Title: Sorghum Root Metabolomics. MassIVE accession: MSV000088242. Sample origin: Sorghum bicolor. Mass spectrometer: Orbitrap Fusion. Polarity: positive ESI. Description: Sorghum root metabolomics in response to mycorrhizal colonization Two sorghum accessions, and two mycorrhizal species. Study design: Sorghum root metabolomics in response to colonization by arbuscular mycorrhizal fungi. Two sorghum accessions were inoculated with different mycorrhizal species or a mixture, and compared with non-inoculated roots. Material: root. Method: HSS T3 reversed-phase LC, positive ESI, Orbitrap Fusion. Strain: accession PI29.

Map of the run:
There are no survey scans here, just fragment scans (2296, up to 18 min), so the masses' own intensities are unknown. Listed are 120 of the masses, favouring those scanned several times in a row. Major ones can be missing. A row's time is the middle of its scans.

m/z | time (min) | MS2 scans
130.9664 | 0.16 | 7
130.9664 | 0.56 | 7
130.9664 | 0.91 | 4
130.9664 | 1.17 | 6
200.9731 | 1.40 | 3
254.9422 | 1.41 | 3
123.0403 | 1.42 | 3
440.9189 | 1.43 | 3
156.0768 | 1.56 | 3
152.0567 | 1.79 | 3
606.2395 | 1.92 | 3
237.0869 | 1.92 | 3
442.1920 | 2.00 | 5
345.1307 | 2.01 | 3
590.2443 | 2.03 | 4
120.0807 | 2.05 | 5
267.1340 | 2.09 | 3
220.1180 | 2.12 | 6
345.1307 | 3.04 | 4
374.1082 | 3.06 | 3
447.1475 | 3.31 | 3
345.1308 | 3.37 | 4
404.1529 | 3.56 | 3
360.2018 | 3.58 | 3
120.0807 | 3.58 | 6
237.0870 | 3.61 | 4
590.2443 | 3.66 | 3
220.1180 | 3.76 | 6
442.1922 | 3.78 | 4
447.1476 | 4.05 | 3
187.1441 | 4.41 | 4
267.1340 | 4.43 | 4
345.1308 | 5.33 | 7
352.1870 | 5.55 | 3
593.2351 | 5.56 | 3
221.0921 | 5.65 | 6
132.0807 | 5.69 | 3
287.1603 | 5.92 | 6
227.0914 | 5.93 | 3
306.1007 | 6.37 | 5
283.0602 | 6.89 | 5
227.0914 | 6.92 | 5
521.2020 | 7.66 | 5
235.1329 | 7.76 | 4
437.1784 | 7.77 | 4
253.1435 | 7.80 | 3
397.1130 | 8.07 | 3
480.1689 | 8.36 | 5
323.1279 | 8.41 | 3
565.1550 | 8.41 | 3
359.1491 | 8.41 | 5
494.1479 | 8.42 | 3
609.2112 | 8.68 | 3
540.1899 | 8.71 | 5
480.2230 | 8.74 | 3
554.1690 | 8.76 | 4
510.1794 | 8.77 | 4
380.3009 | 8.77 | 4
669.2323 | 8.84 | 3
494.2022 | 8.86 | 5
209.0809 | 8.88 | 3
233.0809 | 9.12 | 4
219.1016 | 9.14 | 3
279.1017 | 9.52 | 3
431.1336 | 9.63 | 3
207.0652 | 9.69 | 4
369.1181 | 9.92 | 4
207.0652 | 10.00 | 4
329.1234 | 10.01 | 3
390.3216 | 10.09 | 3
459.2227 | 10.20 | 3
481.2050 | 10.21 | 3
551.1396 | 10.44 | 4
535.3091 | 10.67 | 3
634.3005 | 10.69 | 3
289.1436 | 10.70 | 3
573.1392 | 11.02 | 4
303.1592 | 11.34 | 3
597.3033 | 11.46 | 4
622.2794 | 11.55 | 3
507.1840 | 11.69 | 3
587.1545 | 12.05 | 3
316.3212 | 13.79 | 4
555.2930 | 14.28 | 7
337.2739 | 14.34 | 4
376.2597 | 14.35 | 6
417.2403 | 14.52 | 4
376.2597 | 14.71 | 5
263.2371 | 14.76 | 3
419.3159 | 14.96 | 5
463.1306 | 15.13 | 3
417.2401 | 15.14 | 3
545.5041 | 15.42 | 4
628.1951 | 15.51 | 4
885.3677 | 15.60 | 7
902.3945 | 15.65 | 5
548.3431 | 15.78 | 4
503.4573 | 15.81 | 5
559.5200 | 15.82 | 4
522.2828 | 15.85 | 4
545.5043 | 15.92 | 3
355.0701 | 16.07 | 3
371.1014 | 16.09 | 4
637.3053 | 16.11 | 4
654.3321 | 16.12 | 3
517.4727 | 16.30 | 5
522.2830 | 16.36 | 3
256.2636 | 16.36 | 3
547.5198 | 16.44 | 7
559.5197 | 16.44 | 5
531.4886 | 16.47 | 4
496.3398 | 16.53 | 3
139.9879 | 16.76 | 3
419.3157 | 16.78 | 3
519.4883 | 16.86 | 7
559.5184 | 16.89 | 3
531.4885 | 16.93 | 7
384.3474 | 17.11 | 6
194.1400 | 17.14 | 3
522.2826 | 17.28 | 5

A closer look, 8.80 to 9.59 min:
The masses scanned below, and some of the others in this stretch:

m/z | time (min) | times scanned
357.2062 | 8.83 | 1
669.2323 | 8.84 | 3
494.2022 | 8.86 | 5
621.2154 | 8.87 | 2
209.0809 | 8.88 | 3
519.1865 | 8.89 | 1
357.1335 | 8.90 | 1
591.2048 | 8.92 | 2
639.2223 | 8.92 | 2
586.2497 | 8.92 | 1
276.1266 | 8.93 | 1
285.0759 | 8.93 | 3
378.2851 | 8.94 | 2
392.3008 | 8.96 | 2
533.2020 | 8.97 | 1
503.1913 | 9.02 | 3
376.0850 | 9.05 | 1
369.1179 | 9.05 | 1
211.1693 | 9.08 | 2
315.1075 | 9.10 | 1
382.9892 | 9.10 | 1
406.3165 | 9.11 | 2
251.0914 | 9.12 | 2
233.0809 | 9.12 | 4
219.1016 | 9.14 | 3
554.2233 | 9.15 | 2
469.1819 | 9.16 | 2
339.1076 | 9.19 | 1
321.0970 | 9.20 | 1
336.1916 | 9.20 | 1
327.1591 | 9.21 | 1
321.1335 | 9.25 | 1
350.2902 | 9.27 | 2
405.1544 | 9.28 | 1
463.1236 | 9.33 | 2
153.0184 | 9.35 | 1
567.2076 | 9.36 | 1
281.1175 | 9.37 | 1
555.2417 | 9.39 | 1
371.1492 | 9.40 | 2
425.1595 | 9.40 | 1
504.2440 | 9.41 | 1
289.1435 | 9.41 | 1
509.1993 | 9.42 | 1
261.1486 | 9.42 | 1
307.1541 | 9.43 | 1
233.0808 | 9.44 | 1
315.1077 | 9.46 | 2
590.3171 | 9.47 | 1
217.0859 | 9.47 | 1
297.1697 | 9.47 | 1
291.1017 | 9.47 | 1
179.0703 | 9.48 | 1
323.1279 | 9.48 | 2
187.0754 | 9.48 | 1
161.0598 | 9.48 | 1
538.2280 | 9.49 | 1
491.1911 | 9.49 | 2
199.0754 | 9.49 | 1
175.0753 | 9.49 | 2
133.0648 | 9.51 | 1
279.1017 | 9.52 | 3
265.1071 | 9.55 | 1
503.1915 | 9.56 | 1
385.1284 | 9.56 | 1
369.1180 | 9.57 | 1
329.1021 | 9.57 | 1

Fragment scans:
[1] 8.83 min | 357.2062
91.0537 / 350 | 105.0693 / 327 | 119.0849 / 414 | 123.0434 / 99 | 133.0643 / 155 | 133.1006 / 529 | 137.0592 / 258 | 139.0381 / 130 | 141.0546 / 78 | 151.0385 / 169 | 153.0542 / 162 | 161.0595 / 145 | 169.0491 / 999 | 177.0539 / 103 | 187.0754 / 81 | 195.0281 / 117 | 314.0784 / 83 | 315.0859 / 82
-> The ion is C22H29O4+.
Structure candidates for C22H28O4 [M+H]+, most likely first: C=C1CCCC23OC4=C(CC2(C)C(C)CCC13C)C(=O)C(OC)=CC4=O, p=0.05; Neodactyloquinone, C=C1CCCC2C1(C)CCC1(C)CC3=C(OC21C)C(=O)C=C(OC)C3=O, p=0.04; C=C1CCCC2=C1C(C)CC(C)C2(C)CC1=C(O)C(=O)C=C(OC)C1=O, p=0.04; COC1=CC(=O)C2=C(CC3(C)C(C)CCC45CC4(C)CCCC35O2)C1=O, p=0.03; none of these, p=0.84
Assigned peaks: m/z 91.0537 C7H7+; m/z 105.0693 C8H9+; m/z 119.0849 C9H11+; m/z 123.0434 C7H7O2+; m/z 133.0643 C9H9O+; m/z 133.1006 C10H13+; m/z 137.0592 C8H9O2+; m/z 139.0381 C7H7O3+; m/z 141.0546 C7H9O3+; m/z 151.0385 C8H7O3+; m/z 153.0542 C8H9O3+; m/z 161.0595 C10H9O2+; m/z 169.0491 C8H9O4+; m/z 177.0539 C10H9O3+; m/z 187.0754 C12H11O2+

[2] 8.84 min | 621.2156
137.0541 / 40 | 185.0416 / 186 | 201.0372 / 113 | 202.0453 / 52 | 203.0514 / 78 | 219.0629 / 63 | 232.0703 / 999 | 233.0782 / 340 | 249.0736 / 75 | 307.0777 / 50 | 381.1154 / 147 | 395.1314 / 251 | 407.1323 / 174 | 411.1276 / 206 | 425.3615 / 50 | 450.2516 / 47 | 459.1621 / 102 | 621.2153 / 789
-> Tentatively COc1cc(C(O)C(COC2OC(CO)C(O)C(O)C2O)Oc2c(OC)cc(C=CCO)cc2OC)cc(OC)c1O or a related isomer (C28H38O14, [M+Na]+).
Structure candidates for C28H38O14 [M+Na]+, most likely first: COc1cc(C(O)C(COC2OC(CO)C(O)C(O)C2O)Oc2c(OC)cc(C=CCO)cc2OC)cc(OC)c1O, p=0.14; none of these, p=0.86
Assigned peaks: m/z 185.0416 C6H10NaO5+; m/z 201.0372 C6H10NaO6+; m/z 203.0514 C6H12NaO6+; m/z 219.0629 C10H12NaO4+; m/z 232.0703 C11H13NaO4+•; m/z 233.0782 C11H14NaO4+; m/z 307.0777 C13H16NaO7+; m/z 381.1154 C16H22NaO9+; m/z 395.1314 C19H23O9+; m/z 407.1323 C20H23O9+; m/z 411.1276 C19H23O10+; m/z 459.1621 C22H28NaO9+; m/z 621.2153 precursor

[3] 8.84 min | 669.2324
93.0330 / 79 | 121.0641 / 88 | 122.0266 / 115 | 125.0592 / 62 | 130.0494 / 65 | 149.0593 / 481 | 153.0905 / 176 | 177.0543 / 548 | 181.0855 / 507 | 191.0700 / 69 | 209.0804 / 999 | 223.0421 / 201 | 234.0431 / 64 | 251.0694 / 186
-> Low-mass fragments fit 153.0905 C9H13O2+, 130.0494 C5H8NO3+, 125.0592 C7H9O2+, 121.0641 C8H9O+, 93.0330 C6H5O+. Formula: undetermined. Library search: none.

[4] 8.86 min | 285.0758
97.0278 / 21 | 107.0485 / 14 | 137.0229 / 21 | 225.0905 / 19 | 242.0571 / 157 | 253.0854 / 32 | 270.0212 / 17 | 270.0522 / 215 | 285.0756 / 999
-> Tentatively Acacetin, COc1ccc(-c2cc(=O)c3c(O)cc(O)cc3o2)cc1 or a related isomer (C16H12O5, [M+H]+).
Structure candidates for C16H12O5 [M+H]+, most likely first: Acacetin, COc1ccc(-c2cc(=O)c3c(O)cc(O)cc3o2)cc1, p=0.20; Genkwanin, COc1cc(O)c2c(=O)cc(-c3ccc(O)cc3)oc2c1, p=0.08; none of these, p=0.72
Assigned peaks: m/z 97.0278 C5H5O2+; m/z 107.0485 C7H7O+; m/z 137.0229 C7H5O3+; m/z 242.0571 C14H10O4+•; m/z 270.0522 C15H10O5+•; m/z 285.0756 precursor

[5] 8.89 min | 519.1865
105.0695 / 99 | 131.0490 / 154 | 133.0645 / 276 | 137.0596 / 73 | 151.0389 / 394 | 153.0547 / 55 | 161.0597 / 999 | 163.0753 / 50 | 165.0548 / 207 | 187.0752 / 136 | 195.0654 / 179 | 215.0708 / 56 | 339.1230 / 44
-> The ion is C26H31O11+.
Assigned peaks: m/z 105.0695 C8H9+; m/z 131.0490 C9H7O+; m/z 133.0645 C9H9O+; m/z 137.0596 C8H9O2+; m/z 151.0389 C8H7O3+; m/z 153.0547 C8H9O3+; m/z 161.0597 C10H9O2+; m/z 163.0753 C10H11O2+; m/z 165.0548 C9H9O3+; m/z 187.0752 C12H11O2+; m/z 195.0654 C10H11O4+

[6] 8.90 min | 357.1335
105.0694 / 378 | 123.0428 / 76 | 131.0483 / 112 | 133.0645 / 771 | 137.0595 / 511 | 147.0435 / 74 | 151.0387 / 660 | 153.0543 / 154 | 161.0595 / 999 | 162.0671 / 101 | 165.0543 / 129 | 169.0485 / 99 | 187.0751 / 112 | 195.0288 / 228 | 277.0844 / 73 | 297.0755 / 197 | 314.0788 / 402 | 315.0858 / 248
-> The ion is C20H21O6+.
Assigned peaks: m/z 105.0694 C8H9+; m/z 123.0428 C7H7O2+; m/z 131.0483 C9H7O+; m/z 133.0645 C9H9O+; m/z 137.0595 C8H9O2+; m/z 147.0435 C9H7O2+; m/z 151.0387 C8H7O3+; m/z 153.0543 C8H9O3+; m/z 161.0595 C10H9O2+; m/z 162.0671 C10H10O2+•; m/z 165.0543 C9H9O3+; m/z 169.0485 C8H9O4+; m/z 187.0751 C12H11O2+; m/z 195.0288 C9H7O5+; m/z 277.0844 C18H13O3+; m/z 297.0755 C17H13O5+; m/z 315.0858 C17H15O6+

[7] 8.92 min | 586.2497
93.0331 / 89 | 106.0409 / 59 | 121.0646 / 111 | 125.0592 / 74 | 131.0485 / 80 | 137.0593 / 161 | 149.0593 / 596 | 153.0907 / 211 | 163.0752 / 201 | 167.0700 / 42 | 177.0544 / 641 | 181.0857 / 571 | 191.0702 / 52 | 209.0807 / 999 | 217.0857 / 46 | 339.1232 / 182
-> Tentatively Citrusin B, COc1cc(C(O)C(CO)Oc2c(OC)cc(C=CCO)cc2OC)ccc1OC1OC(CO)C(O)C(O)C1O or a related isomer (C27H36O13, [M+NH4]+).
Structure candidates for C27H36O13 [M+NH4]+, most likely first: Citrusin B, COc1cc(C(O)C(CO)Oc2c(OC)cc(C=CCO)cc2OC)ccc1OC1OC(CO)C(O)C(O)C1O, p=0.30; Guaiacylglycerol beta-sinapyl ether 7-O-glucoside, COc1cc(C(OC2OC(CO)C(O)C(O)C2O)C(CO)Oc2c(OC)cc(C=CCO)cc2OC)ccc1O, p=0.11; COc1cc(C(O)C(CO)Oc2c(OC)cc(C=CCOC3OC(CO)C(O)C(O)C3O)cc2OC)ccc1O, p=0.03; none of these, p=0.56
Assigned peaks: m/z 93.0331 C6H5O+; m/z 121.0646 C8H9O+; m/z 125.0592 C7H9O2+; m/z 131.0485 C9H7O+; m/z 137.0593 C8H9O2+; m/z 149.0593 C9H9O2+; m/z 153.0907 C9H13O2+; m/z 163.0752 C10H11O2+; m/z 167.0700 C9H11O3+; m/z 177.0544 C10H9O3+; m/z 181.0857 C10H13O3+; m/z 191.0702 C11H11O3+; m/z 209.0807 C11H13O4+; m/z 217.0857 C13H13O3+

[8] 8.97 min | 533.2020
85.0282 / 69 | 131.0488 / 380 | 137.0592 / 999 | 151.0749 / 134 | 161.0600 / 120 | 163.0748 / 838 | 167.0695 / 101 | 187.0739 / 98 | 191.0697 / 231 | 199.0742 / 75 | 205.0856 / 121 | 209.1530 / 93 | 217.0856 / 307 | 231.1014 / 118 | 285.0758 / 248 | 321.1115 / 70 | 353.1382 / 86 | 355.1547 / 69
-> Comes out with scan 7, and the two masses fit one molecule, C27H36O13, as [M+NH4]+ there and [M+H-2H2O]+ here. The ion is then C27H33O11+.
Assigned peaks: m/z 85.0282 C4H5O2+; m/z 131.0488 C9H7O+; m/z 137.0592 C8H9O2+; m/z 151.0749 C9H11O2+; m/z 161.0600 C10H9O2+; m/z 163.0748 C10H11O2+; m/z 167.0695 C9H11O3+; m/z 187.0739 C12H11O2+; m/z 191.0697 C11H11O3+; m/z 199.0742 C13H11O2+; m/z 205.0856 C12H13O3+; m/z 209.1530 C13H21O2+; m/z 217.0856 C13H13O3+; m/z 231.1014 C14H15O3+; m/z 321.1115 C20H17O4+

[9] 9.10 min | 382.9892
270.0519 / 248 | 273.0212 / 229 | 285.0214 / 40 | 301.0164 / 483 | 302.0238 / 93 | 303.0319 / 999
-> C15H11O8S2+; most likely C15H10O8S2 as [M+H]+. No structure assigned.
Assigned peaks: m/z 270.0519 C15H10O5+•; m/z 273.0212 C14H9O4S+; m/z 285.0214 C15H9O4S+; m/z 301.0164 C15H9O5S+; m/z 303.0319 C15H11O5S+

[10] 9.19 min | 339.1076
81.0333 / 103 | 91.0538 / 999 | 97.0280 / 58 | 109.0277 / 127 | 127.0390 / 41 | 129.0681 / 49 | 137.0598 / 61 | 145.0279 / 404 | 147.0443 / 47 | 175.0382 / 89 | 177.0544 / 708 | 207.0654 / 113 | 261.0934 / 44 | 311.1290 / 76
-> The ion is C16H19O8+.
Assigned peaks: m/z 81.0333 C5H5O+; m/z 91.0538 C7H7+; m/z 97.0280 C5H5O2+; m/z 109.0277 C6H5O2+; m/z 127.0390 C6H7O3+; m/z 137.0598 C8H9O2+; m/z 145.0279 C9H5O2+; m/z 147.0443 C9H7O2+; m/z 175.0382 C10H7O3+; m/z 177.0544 C10H9O3+; m/z 207.0654 C11H11O4+

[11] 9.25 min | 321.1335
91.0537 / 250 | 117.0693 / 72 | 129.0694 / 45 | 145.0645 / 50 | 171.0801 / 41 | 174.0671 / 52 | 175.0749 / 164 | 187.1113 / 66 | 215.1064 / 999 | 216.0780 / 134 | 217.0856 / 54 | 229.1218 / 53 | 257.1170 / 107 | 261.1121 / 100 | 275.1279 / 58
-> C17H21O6+; most likely C17H20O6 as [M+H]+. No structure assigned.
Assigned peaks: m/z 91.0537 C7H7+; m/z 117.0693 C9H9+; m/z 129.0694 C10H9+; m/z 145.0645 C10H9O+; m/z 171.0801 C12H11O+; m/z 175.0749 C11H11O2+; m/z 187.1113 C13H15O+; m/z 215.1064 C14H15O2+; m/z 216.0780 C13H12O3+•; m/z 217.0856 C13H13O3+; m/z 229.1218 C15H17O2+; m/z 257.1170 C16H17O3+; m/z 261.1121 C15H17O4+

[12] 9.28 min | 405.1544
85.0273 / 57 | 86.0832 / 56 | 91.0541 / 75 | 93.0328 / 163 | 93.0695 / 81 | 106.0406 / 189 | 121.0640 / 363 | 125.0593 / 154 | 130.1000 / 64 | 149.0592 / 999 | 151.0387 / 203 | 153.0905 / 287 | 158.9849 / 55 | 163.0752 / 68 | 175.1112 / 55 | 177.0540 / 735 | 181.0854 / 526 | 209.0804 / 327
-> C21H25O8+; most likely C21H24O8 as [M+H]+. No structure assigned.
Structure candidates for C21H24O8 [M+H]+, most likely first: Mallotophenone, COc1c(C)c(O)c(C(C)=O)c(O)c1Cc1c(O)c(C(C)=O)c(O)c(C)c1OC, p=0.35; none of these, p=0.65
Assigned peaks: m/z 85.0273 C4H5O2+; m/z 91.0541 C7H7+; m/z 93.0328 C6H5O+; m/z 93.0695 C7H9+; m/z 106.0406 C7H6O+•; m/z 121.0640 C8H9O+; m/z 125.0593 C7H9O2+; m/z 149.0592 C9H9O2+; m/z 151.0387 C8H7O3+; m/z 153.0905 C9H13O2+; m/z 163.0752 C10H11O2+; m/z 175.1112 C12H15O+; m/z 177.0540 C10H9O3+; m/z 181.0854 C10H13O3+; m/z 209.0804 C11H13O4+

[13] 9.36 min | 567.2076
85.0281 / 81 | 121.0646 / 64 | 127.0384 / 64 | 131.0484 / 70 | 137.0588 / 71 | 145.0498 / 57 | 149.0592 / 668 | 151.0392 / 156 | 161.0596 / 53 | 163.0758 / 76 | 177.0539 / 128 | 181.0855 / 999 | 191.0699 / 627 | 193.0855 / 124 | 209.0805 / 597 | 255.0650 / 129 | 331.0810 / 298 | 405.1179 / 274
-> The ion is C27H35O13+.
Assigned peaks: m/z 85.0281 C4H5O2+; m/z 121.0646 C8H9O+; m/z 127.0384 C6H7O3+; m/z 131.0484 C9H7O+; m/z 137.0588 C8H9O2+; m/z 145.0498 C6H9O4+; m/z 149.0592 C9H9O2+; m/z 151.0392 C8H7O3+; m/z 161.0596 C10H9O2+; m/z 177.0539 C10H9O3+; m/z 181.0855 C10H13O3+; m/z 191.0699 C11H11O3+; m/z 193.0855 C11H13O3+; m/z 209.0805 C11H13O4+; m/z 255.0650 C15H11O4+; m/z 331.0810 C17H15O7+

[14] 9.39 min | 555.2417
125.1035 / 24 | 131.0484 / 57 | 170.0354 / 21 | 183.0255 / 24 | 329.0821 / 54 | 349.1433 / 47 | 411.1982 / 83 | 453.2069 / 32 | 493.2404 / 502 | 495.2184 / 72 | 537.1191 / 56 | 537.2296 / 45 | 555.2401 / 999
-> C25H40NaO12+; most likely C25H40O12 as [M+Na]+. No structure assigned. Likely class: Saccharolipids.
Assigned peaks: m/z 131.0484 C9H7O+; m/z 183.0255 C6H8NaO5+; m/z 411.1982 C19H32NaO8+; m/z 453.2069 C21H34NaO9+; m/z 493.2404 C24H38NaO9+; m/z 495.2184 C23H36NaO10+; m/z 537.2296 C25H38NaO11+; m/z 555.2401 precursor

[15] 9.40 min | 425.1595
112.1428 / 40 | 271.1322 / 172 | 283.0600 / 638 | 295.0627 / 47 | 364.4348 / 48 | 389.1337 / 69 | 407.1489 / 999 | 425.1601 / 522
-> Tentative composition C24H25O7+.

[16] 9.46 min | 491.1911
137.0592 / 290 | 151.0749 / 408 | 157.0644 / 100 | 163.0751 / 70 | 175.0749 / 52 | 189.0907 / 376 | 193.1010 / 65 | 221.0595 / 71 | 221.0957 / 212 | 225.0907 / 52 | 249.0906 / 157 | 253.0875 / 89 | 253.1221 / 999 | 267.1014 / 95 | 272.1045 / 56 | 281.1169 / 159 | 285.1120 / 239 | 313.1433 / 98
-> Tentative composition C25H31O10+.
Assigned peaks: m/z 137.0592 C8H9O2+; m/z 151.0749 C9H11O2+; m/z 157.0644 C11H9O+; m/z 163.0751 C10H11O2+; m/z 175.0749 C11H11O2+; m/z 189.0907 C12H13O2+; m/z 193.1010 C15H13+; m/z 221.0595 C15H9O2+; m/z 221.0957 C16H13O+; m/z 225.0907 C15H13O2+; m/z 249.0906 C17H13O2+; m/z 253.1221 C17H17O2+; m/z 267.1014 C17H15O3+; m/z 281.1169 C18H17O3+; m/z 285.1120 C17H17O4+; m/z 313.1433 C19H21O4+

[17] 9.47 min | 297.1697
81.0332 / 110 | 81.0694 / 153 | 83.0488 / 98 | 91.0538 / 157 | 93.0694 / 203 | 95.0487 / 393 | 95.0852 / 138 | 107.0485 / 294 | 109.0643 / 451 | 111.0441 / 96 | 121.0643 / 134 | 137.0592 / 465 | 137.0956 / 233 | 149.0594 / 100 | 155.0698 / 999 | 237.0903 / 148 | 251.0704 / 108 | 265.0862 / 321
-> The ion is C16H25O5+.
Assigned peaks: m/z 81.0332 C5H5O+; m/z 81.0694 C6H9+; m/z 83.0488 C5H7O+; m/z 91.0538 C7H7+; m/z 93.0694 C7H9+; m/z 95.0487 C6H7O+; m/z 95.0852 C7H11+; m/z 107.0485 C7H7O+; m/z 109.0643 C7H9O+; m/z 111.0441 C6H7O2+; m/z 121.0643 C8H9O+; m/z 137.0592 C8H9O2+; m/z 137.0956 C9H13O+; m/z 149.0594 C9H9O2+; m/z 155.0698 C8H11O3+

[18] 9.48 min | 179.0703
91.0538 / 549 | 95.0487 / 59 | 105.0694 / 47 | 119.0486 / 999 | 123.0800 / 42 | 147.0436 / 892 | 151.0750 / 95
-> The ion is C10H11O3+.
Assigned peaks: m/z 91.0538 C7H7+; m/z 95.0487 C6H7O+; m/z 105.0694 C8H9+; m/z 119.0486 C8H7O+; m/z 123.0800 C8H11O+; m/z 147.0436 C9H7O2+; m/z 151.0750 C9H11O2+

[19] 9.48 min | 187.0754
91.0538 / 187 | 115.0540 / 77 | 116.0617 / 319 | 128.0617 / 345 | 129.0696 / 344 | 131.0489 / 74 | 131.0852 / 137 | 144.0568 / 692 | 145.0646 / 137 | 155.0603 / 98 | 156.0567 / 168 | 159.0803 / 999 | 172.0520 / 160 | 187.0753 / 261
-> The ion is C12H11O2+.
Assigned peaks: m/z 91.0538 C7H7+; m/z 115.0540 C9H7+; m/z 116.0617 C9H8+•; m/z 128.0617 C10H8+•; m/z 129.0696 C10H9+; m/z 131.0489 C9H7O+; m/z 131.0852 C10H11+; m/z 144.0568 C10H8O+•; m/z 145.0646 C10H9O+; m/z 156.0567 C11H8O+•; m/z 159.0803 C11H11O+; m/z 172.0520 C11H8O2+•; m/z 187.0753 precursor

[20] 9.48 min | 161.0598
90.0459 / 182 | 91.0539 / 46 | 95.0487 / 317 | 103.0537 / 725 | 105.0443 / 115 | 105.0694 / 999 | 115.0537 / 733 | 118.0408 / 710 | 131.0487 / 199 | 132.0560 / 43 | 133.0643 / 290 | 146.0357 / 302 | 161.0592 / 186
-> The ion is C10H9O2+.
Assigned peaks: m/z 90.0459 C7H6+•; m/z 91.0539 C7H7+; m/z 95.0487 C6H7O+; m/z 103.0537 C8H7+; m/z 105.0694 C8H9+; m/z 115.0537 C9H7+; m/z 118.0408 C8H6O+•; m/z 131.0487 C9H7O+; m/z 133.0643 C9H9O+; m/z 146.0357 C9H6O2+•; m/z 161.0592 precursor

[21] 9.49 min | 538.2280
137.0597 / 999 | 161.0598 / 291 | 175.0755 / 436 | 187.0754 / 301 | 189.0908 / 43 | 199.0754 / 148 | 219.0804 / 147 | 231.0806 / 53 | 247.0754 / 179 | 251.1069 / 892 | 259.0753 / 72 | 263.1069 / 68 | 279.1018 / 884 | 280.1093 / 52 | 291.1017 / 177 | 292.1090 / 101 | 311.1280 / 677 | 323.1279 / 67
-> Tentatively Dehydrodiconiferyl alcohol 4-O-beta-D-glucopyranoside, COc1cc(C2Oc3c(OC)cc(C=CCO)cc3C2CO)ccc1OC1OC(CO)C(O)C(O)C1O or a related isomer (C26H32O11, [M+NH4]+).

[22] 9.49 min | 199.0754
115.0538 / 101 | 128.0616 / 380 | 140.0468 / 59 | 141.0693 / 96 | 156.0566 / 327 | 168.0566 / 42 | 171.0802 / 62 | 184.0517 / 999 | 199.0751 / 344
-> The ion is C13H11O2+.
Assigned peaks: m/z 115.0538 C9H7+; m/z 128.0616 C10H8+•; m/z 141.0693 C11H9+; m/z 156.0566 C11H8O+•; m/z 171.0802 C12H11O+; m/z 184.0517 C12H8O2+•; m/z 199.0751 precursor

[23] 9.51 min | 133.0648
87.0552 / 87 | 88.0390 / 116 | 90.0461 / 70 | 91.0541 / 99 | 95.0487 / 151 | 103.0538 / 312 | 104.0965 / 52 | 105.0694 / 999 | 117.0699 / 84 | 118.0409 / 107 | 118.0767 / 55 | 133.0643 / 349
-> The ion is C9H9O+.
Assigned peaks: m/z 91.0541 C7H7+; m/z 95.0487 C6H7O+; m/z 103.0538 C8H7+; m/z 105.0694 C8H9+; m/z 118.0409 C8H6O+•; m/z 133.0643 precursor

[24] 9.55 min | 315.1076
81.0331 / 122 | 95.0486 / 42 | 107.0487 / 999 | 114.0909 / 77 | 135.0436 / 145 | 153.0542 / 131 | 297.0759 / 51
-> C14H19O8+; most likely C14H18O8 as [M+H]+. No structure assigned.
Assigned peaks: m/z 81.0331 C5H5O+; m/z 95.0486 C6H7O+; m/z 107.0487 C7H7O+; m/z 135.0436 C8H7O2+; m/z 153.0542 C8H9O3+

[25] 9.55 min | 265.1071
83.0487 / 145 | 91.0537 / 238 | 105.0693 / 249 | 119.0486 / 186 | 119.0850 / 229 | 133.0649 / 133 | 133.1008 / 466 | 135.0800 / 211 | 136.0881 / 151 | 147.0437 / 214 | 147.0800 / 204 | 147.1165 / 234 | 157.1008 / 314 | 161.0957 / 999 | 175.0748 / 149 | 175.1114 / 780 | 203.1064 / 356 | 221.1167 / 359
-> The ion is C14H17O5+.
Assigned peaks: m/z 83.0487 C5H7O+; m/z 91.0537 C7H7+; m/z 105.0693 C8H9+; m/z 119.0486 C8H7O+; m/z 119.0850 C9H11+; m/z 133.0649 C9H9O+; m/z 133.1008 C10H13+; m/z 135.0800 C9H11O+; m/z 136.0881 C9H12O+•; m/z 147.0437 C9H7O2+; m/z 147.0800 C10H11O+; m/z 147.1165 C11H15+; m/z 157.1008 C12H13+; m/z 161.0957 C11H13O+; m/z 175.0748 C11H11O2+; m/z 175.1114 C12H15O+; m/z 203.1064 C13H15O2+; m/z 221.1167 C13H17O3+

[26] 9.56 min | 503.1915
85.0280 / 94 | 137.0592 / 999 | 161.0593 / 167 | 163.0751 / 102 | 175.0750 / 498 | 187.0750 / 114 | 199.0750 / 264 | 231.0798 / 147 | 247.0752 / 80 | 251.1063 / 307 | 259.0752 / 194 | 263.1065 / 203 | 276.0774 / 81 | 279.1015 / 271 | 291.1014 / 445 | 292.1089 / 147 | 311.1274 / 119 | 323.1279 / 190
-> Comes out with scan 21, and the two masses fit one molecule, C26H32O11, as [M+NH4]+ there and [M+H-H2O]+ here. The ion is then C26H31O10+.
Assigned peaks: m/z 85.0280 C4H5O2+; m/z 137.0592 C8H9O2+; m/z 161.0593 C10H9O2+; m/z 163.0751 C10H11O2+; m/z 175.0750 C11H11O2+; m/z 187.0750 C12H11O2+; m/z 199.0750 C13H11O2+; m/z 231.0798 C17H11O+; m/z 247.0752 C17H11O2+; m/z 251.1063 C17H15O2+; m/z 259.0752 C18H11O2+; m/z 263.1065 C18H15O2+; m/z 279.1015 C18H15O3+; m/z 291.1014 C19H15O3+; m/z 292.1089 C19H16O3+•; m/z 311.1274 C19H19O4+

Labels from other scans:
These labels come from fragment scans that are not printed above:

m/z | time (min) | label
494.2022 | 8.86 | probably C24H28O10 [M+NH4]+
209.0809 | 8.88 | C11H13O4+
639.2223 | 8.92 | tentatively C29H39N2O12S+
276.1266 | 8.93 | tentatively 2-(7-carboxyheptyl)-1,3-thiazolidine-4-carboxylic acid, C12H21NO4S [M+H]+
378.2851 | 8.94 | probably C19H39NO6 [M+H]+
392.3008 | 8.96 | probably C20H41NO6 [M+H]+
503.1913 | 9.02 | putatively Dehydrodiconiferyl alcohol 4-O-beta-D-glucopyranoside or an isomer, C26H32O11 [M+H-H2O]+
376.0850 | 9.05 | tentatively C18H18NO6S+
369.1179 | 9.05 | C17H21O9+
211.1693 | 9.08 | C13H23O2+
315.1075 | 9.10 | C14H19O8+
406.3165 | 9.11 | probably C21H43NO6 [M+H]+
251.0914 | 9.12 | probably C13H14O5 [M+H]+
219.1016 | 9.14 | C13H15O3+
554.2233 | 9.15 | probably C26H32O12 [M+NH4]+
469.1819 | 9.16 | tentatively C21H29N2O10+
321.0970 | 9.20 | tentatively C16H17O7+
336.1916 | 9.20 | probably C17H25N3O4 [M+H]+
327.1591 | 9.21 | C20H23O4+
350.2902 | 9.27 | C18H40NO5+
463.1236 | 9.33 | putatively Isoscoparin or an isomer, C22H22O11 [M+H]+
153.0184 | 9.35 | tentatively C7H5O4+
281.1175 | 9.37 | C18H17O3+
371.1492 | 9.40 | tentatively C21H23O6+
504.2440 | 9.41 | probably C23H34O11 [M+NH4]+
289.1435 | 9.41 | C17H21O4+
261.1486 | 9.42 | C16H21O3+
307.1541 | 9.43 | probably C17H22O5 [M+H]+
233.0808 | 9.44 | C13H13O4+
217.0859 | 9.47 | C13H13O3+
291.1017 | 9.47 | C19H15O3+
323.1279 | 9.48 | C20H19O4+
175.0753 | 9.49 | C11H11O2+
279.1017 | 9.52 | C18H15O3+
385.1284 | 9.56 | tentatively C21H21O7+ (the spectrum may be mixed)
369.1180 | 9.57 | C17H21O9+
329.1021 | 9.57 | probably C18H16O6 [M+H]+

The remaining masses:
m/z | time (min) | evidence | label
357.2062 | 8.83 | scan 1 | C22H29O4+
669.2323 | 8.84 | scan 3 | unlabelled
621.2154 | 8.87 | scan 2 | tentatively COc1cc(C(O)C(COC2OC(CO)C(O)C(O)C2O)Oc2c(OC)cc(C=CCO)cc2OC)cc(OC)c1O or an isomer, C28H38O14 [M+Na]+
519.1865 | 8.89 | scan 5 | C26H31O11+
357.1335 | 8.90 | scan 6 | C20H21O6+
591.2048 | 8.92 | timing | probably [M+Na]+ of the molecule that gives 586.2497 (tentatively Citrusin B or an isomer)
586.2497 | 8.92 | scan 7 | tentatively Citrusin B or an isomer, C27H36O13 [M+NH4]+
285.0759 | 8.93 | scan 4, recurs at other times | tentatively Acacetin or an isomer, C16H12O5 [M+H]+ (perhaps background, or a peak's tail)
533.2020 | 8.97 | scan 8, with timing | probably [M+H-2H2O]+ of the molecule that gives 586.2497 (tentatively Citrusin B or an isomer)
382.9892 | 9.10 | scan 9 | probably C15H10O8S2 [M+H]+
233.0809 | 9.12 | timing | probably [M+H-H2O]+ of the molecule that gives 251.0914 (C13H14O5)
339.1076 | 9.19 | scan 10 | C16H19O8+
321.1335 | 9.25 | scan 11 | probably C17H20O6 [M+H]+
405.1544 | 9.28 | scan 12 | probably C21H24O8 [M+H]+
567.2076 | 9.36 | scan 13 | C27H35O13+
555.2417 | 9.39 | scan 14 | probably C25H40O12 [M+Na]+
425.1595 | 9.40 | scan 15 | tentatively C24H25O7+
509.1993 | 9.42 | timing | probably [M+Na]+ of the molecule that gives 504.2440 (C23H34O11)
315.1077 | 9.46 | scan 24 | probably C14H18O8 [M+H]+
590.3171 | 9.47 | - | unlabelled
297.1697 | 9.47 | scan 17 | C16H25O5+
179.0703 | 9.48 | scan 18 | C10H11O3+
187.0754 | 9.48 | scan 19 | C12H11O2+
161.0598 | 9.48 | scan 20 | C10H9O2+
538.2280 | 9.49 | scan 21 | tentatively Dehydrodiconiferyl alcohol 4-O-beta-D-glucopyranoside or an isomer, C26H32O11 [M+NH4]+
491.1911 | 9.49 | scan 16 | tentatively C25H31O10+
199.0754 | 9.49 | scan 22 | C13H11O2+
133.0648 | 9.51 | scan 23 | C9H9O+
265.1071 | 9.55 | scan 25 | C14H17O5+
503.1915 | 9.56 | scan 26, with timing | probably [M+H-H2O]+ of the molecule that gives 538.2280 (C26H32O11)

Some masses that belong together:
- At 8.92 min, 3 masses probably come from one molecule, tentatively Citrusin B or an isomer (C27H36O13): 586.2497 [M+NH4]+, 591.2048 [M+Na]+ and 533.2020 [M+H-2H2O]+.
- At 9.12 min, 2 masses probably come from one molecule, C13H14O5: 251.0914 [M+H]+ and 233.0809 [M+H-H2O]+.
- At 9.41 min, 2 masses probably come from one molecule, C23H34O11: 504.2440 [M+NH4]+ and 509.1993 [M+Na]+.
- At 9.49 min, 2 masses probably come from one molecule, tentatively Dehydrodiconiferyl alcohol 4-O-beta-D-glucopyranoside or an isomer (C26H32O11): 538.2280 [M+NH4]+ and 503.1915 [M+H-H2O]+.